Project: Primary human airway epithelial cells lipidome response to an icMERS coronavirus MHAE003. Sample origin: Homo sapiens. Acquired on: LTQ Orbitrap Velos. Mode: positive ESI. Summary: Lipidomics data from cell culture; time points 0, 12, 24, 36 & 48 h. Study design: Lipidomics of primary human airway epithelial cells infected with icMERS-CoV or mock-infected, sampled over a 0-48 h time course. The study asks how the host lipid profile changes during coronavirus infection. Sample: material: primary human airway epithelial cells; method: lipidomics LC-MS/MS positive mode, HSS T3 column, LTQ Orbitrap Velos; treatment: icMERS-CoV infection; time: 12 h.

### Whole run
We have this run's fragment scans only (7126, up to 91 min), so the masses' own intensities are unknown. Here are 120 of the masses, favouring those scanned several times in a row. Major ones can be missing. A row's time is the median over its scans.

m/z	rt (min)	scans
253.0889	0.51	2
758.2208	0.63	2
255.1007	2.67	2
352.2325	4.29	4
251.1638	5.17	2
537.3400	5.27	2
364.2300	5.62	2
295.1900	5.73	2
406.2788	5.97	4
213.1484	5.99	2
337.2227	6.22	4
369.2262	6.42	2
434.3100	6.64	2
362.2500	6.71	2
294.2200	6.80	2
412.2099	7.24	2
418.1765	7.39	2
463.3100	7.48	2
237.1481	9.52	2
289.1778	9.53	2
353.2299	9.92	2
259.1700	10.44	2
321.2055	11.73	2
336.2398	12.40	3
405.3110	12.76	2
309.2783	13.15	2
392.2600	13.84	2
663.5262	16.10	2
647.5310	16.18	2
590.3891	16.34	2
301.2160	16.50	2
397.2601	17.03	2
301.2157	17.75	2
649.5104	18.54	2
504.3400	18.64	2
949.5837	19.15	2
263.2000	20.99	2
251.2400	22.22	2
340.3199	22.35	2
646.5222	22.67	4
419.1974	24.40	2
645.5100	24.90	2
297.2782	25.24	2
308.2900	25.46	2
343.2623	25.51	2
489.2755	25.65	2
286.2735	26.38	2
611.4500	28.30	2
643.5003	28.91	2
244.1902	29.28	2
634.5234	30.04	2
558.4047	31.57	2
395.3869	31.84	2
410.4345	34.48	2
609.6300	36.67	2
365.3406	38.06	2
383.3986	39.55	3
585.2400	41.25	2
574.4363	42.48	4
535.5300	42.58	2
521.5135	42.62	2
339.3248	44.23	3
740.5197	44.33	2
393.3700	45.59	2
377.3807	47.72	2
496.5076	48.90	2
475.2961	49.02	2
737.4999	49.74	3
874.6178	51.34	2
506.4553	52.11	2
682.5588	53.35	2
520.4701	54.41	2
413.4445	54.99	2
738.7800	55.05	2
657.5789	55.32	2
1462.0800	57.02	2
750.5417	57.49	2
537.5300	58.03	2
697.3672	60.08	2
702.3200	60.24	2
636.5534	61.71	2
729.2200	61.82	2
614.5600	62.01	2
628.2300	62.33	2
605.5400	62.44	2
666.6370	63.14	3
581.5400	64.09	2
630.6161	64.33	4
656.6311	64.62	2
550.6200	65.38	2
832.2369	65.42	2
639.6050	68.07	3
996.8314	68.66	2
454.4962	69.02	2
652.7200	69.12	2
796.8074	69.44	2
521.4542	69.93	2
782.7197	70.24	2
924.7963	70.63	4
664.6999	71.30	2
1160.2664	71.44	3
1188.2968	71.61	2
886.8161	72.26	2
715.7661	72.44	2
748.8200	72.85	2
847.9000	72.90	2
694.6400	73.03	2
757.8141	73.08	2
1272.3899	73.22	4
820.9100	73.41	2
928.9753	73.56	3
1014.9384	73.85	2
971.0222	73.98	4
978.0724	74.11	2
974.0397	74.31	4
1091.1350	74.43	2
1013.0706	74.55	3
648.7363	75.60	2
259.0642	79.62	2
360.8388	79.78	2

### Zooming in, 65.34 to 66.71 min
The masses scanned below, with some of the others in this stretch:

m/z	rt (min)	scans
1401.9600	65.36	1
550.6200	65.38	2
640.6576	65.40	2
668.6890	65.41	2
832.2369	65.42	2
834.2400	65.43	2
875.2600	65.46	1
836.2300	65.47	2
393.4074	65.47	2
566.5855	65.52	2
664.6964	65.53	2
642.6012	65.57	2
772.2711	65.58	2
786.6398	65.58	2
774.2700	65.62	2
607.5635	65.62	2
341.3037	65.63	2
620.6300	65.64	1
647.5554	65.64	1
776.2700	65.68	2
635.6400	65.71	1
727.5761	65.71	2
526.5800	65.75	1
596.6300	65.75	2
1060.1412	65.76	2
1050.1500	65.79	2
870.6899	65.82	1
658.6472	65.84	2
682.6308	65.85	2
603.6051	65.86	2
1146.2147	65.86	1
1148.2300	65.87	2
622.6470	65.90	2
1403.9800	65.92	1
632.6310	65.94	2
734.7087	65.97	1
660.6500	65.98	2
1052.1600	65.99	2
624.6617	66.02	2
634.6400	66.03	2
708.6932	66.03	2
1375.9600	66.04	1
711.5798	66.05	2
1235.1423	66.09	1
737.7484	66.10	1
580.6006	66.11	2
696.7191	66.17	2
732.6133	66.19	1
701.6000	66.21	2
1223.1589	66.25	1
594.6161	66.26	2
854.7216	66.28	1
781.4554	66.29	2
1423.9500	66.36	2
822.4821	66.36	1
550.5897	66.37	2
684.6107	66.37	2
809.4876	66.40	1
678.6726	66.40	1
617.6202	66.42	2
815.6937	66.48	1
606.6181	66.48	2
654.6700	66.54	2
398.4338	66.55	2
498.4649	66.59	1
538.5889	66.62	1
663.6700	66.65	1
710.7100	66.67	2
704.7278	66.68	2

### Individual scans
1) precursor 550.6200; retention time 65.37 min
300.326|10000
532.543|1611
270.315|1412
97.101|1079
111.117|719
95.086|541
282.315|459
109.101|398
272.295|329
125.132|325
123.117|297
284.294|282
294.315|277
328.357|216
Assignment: Fragments with one fitting formula: 111.117 C8H15+, 97.101 C7H13+, 95.086 C7H11+.

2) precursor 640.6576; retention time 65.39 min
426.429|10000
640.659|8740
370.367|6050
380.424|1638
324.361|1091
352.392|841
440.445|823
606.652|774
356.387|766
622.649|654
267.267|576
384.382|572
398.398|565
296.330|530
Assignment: Best ion formula, uncertain: C41H86NO3+.
Peak formulas, by exact mass:
640.659: precursor
622.649: C41H84NO2+ (loss of H2O)
440.445: C28H58NO2+
426.429: C27H56NO2+
398.398: C25H52NO2+
384.382: C24H50NO2+
380.424: C26H54N+
370.367: C23H48NO2+
356.387: C23H50NO+
352.392: C24H50N+
324.361: C22H46N+
296.330: C20H42N+
267.267: C18H35O+

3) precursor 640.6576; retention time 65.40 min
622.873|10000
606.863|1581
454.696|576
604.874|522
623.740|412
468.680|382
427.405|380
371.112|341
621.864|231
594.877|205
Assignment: Best ion formula, uncertain: C41H86NO3+. This scan alone may not settle the call. Some main peaks are unassigned, so the spectrum may be mixed.

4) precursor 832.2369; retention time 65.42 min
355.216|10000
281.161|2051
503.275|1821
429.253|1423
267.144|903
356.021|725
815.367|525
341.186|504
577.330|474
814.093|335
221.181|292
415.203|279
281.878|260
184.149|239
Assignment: Likely siloxane background ion. This scan alone may not settle the call.

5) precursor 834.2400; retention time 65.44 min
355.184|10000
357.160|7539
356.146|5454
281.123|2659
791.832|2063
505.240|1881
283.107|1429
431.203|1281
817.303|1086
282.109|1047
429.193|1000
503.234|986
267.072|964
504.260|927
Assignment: Likely siloxane background ion. This scan alone may not settle the call.

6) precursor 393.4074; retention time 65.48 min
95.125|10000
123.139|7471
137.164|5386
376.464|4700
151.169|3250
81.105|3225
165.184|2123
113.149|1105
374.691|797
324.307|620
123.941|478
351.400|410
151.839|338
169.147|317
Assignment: Composition C27H53O+; not identified further. This scan alone may not settle the call. Some main peaks are unassigned, so the spectrum may be mixed.

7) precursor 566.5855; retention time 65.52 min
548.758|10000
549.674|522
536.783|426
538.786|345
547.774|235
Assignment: Best ion formula, uncertain: C37H76NO2+. Some main peaks are unassigned, so the spectrum may be mixed.

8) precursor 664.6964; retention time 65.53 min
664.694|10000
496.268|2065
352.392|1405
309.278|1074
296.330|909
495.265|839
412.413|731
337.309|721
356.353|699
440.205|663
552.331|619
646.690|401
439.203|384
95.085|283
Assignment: Fragments with one fitting formula: 95.085 C7H11+.

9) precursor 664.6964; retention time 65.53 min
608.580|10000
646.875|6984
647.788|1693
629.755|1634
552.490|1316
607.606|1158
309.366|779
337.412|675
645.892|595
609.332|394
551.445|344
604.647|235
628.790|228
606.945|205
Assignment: Likely inorganic or metal-containing ion. This scan alone may not settle the call.

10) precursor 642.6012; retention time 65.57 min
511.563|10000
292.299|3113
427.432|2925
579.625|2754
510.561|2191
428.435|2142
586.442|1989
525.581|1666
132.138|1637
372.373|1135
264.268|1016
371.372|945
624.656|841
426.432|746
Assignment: Best ion formula, uncertain: C39H80NO5+.

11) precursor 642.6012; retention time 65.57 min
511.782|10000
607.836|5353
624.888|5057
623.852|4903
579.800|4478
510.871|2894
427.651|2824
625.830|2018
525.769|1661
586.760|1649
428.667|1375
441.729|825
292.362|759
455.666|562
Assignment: Best ion formula, uncertain: C39H80NO5+. Some main peaks are unassigned, so the spectrum may be mixed.

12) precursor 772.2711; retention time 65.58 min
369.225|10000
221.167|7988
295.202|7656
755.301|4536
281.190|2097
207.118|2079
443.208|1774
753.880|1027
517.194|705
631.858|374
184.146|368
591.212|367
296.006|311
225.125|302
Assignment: Likely siloxane background ion. This scan alone may not settle the call.

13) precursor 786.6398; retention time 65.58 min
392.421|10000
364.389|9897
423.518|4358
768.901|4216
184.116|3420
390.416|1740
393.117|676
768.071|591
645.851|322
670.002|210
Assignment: Composition C45H89NO7P+; not identified further. This scan alone may not settle the call. Some main peaks are unassigned, so the spectrum may be mixed.

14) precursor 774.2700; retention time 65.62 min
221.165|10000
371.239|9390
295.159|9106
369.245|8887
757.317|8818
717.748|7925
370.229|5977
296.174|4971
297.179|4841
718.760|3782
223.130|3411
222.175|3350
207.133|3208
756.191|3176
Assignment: Likely siloxane background ion. This scan alone may not settle the call.

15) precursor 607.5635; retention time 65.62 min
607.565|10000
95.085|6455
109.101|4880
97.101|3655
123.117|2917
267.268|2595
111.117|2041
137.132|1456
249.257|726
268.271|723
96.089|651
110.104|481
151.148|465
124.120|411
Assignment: Composition C39H75O4+; not identified further. Likely class: Glycerolipids.
Peak formulas, by exact mass:
607.565: precursor
267.268: C18H35O+
249.257: C18H33+
151.148: C11H19+
137.132: C10H17+
123.117: C9H15+
111.117: C8H15+
109.101: C8H13+
97.101: C7H13+
95.085: C7H11+

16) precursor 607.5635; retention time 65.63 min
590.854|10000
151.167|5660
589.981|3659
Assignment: Composition C39H75O4+; not identified further. This scan alone may not settle the call.

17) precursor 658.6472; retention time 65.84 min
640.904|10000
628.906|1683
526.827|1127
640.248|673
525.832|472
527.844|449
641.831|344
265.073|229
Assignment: Composition C44H84NO2+; not identified further. This scan alone may not settle the call. Some main peaks are unassigned, so the spectrum may be mixed.

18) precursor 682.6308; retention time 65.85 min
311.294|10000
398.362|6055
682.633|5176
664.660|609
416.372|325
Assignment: [M+H]+ of C42H83NO5; probably CCCCCCCCCCCCCCCCCC(=O)OCCN(CCO)CCOC(=O)CCCCCCCCCCCCCCCCC or a near isomer.
Peak formulas, by exact mass:
682.633: precursor
398.362: C24H48NO3+
311.294: C20H39O2+

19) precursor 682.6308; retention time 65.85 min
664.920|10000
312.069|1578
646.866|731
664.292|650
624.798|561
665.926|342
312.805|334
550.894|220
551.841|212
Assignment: Composition C42H84NO5+; not identified further. This scan alone may not settle the call.

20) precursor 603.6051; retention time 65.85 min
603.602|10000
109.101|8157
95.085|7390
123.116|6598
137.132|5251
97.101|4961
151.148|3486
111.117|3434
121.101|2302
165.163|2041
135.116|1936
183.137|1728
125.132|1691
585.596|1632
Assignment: Precursor ion composition C41H79O2+; no structure assigned.
Peak formulas, by exact mass:
603.602: precursor
585.596: C41H77O+ (loss of H2O)
183.137: C11H19O2+
165.163: C12H21+
151.148: C11H19+
137.132: C10H17+
135.116: C10H15+
125.132: C9H17+
123.116: C9H15+
121.101: C9H13+
111.117: C8H15+
109.101: C8H13+
97.101: C7H13+
95.085: C7H11+

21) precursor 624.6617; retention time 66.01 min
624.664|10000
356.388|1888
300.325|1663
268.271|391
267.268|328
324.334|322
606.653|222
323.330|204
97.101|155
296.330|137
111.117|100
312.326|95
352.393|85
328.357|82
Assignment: Formula only (level 4): ion C41H86NO2+; adduct uncertain.
Peak formulas, by exact mass:
624.664: precursor
606.653: C41H84NO+ (loss of H2O)
356.388: C23H50NO+
352.393: C24H50N+
328.357: C21H46NO+
323.330: C22H43O+
312.326: C20H42NO+
300.325: C19H42NO+
296.330: C20H42N+
267.268: C18H35O+
111.117: C8H15+
97.101: C7H13+

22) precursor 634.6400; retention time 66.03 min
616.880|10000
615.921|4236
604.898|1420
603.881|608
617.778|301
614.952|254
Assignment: Best ion formula, uncertain: C42H82NO2+. What was isolated is the M+2 isotope of that ion.

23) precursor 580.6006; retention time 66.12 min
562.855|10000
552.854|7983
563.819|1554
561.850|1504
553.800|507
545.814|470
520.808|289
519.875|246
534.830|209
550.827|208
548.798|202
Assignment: Composition C38H78NO2+; not identified further. This scan alone may not settle the call.

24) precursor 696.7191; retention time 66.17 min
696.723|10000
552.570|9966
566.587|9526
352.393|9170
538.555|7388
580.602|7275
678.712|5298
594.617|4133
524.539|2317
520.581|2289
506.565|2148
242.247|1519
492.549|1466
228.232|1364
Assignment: Likely inorganic or metal-containing ion.

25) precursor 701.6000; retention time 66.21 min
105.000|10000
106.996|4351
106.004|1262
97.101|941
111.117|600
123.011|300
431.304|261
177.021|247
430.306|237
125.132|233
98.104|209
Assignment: Fragments with one fitting formula: 111.117 C8H15+, 97.101 C7H13+.

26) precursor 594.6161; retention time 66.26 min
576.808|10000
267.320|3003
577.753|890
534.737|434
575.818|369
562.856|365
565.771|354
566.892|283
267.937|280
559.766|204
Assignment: Composition C39H80NO2+; not identified further. This scan alone may not settle the call.

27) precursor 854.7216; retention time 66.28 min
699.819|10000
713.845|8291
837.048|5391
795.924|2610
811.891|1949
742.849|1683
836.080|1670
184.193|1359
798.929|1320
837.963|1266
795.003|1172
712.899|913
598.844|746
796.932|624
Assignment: Best ion formula, uncertain: C54H96NO6+. Some main peaks are unassigned, so the spectrum may be mixed.

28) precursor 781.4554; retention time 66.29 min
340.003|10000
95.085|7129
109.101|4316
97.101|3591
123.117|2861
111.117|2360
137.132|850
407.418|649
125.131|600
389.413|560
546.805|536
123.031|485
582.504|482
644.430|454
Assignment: Fragments with one fitting formula: 137.132 C10H17+, 123.117 C9H15+, 111.117 C8H15+, 109.101 C8H13+, 97.101 C7H13+, 95.085 C7H11+.

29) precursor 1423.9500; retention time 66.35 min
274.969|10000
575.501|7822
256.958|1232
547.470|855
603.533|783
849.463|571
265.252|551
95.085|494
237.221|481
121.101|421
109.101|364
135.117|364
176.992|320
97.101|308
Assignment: Tentatively the lipid CL 68:4 (C77H142O17P2, [M+Na]+).
Peak formulas, by exact mass:
274.969: C3H10NaO9P2+
265.252: C18H33O+
256.958: C3H8NaO8P2+
237.221: C16H29O+
121.101: C9H13+
95.085: C7H11+

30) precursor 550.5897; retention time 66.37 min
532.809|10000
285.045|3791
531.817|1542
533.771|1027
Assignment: Best ion formula, uncertain: C37H76NO+.

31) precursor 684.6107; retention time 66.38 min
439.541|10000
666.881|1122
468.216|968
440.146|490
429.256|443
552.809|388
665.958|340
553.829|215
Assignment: Composition C41H82NO6+; not identified further. This scan alone may not settle the call.

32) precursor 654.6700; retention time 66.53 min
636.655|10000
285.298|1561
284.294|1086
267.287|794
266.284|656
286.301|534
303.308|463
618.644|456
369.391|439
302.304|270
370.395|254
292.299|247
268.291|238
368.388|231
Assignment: Likely inorganic or metal-containing ion. This scan alone may not settle the call.

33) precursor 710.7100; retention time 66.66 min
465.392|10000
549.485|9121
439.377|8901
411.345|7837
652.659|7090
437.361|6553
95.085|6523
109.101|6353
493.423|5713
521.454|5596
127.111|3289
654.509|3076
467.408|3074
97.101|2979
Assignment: Fragments with one fitting formula: 109.101 C8H13+, 97.101 C7H13+, 95.085 C7H11+.

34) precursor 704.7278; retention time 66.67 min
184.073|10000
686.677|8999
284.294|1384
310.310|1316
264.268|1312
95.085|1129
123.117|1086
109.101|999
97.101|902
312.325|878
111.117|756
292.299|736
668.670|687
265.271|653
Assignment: Fragments with one fitting formula: 123.117 C9H15+, 111.117 C8H15+, 109.101 C8H13+, 97.101 C7H13+, 95.085 C7H11+.

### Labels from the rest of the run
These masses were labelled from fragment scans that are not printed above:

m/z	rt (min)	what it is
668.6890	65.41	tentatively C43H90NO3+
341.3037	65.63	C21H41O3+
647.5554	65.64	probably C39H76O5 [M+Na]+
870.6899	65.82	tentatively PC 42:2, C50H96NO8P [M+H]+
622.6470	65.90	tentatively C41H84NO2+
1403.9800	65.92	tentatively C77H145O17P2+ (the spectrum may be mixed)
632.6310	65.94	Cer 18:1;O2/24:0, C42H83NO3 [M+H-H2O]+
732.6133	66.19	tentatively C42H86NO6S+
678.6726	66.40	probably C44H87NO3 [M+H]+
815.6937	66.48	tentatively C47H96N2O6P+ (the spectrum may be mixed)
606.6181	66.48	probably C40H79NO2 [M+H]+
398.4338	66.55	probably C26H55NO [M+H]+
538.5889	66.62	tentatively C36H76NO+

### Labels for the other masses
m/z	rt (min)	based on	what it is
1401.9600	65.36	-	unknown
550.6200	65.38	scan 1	unknown
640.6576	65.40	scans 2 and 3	tentatively C41H86NO3+
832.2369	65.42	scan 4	probably a siloxane background ion
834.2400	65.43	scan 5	probably a siloxane background ion
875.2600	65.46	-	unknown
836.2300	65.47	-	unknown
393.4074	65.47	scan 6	probably C27H53O+ (the spectrum may be mixed)
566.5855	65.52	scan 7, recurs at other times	tentatively C37H76NO2+ (the spectrum may be mixed) (perhaps background, or a peak's tail)
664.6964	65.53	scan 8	unknown
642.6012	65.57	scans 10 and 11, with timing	probably [M+NH4]+ of the molecule that gives 647.5554 (C39H76O5)
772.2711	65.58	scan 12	probably a siloxane background ion
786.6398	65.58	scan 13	probably C45H89NO7P+ (the spectrum may be mixed)
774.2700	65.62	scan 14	probably a siloxane background ion
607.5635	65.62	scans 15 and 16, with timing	probably [M+H-H2O]+ of the molecule that gives 647.5554 (C39H76O5)
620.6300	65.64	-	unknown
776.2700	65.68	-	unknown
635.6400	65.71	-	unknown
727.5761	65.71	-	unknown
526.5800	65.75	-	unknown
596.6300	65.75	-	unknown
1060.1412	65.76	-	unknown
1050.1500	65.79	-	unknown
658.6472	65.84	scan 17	probably C44H84NO2+ (the spectrum may be mixed)
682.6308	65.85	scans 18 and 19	likely CCCCCCCCCCCCCCCCCC(=O)OCCN(CCO)CCOC(=O)CCCCCCCCCCCCCCCCC or an isomer, C42H83NO5 [M+H]+, usually a lab contaminant
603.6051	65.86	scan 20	C41H79O2+
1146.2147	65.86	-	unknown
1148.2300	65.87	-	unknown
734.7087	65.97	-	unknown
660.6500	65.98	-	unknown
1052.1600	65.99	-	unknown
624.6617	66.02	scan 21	C41H86NO2+
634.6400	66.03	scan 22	perhaps an isotope peak of C42H82NO2+
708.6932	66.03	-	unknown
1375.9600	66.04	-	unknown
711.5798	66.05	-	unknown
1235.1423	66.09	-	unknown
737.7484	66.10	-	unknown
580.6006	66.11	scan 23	probably C38H78NO2+
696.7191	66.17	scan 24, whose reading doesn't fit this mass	unknown
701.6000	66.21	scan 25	unknown
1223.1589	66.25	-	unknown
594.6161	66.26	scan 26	probably C39H80NO2+
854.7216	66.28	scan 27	tentatively C54H96NO6+ (the spectrum may be mixed)
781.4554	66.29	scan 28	unknown
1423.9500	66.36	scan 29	tentatively CL 68:4, C77H142O17P2 [M+Na]+
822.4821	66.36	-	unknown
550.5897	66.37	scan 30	tentatively C37H76NO+
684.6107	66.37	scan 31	probably C41H82NO6+
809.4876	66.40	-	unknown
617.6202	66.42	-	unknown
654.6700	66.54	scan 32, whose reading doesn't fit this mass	unknown
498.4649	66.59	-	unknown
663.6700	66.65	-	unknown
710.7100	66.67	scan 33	unknown
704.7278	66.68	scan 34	unknown

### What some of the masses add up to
- At 65.64 min, 3 masses probably come from one molecule, C39H76O5: 647.5554 [M+Na]+, 642.6012 [M+NH4]+ and 607.5635 [M+H-H2O]+.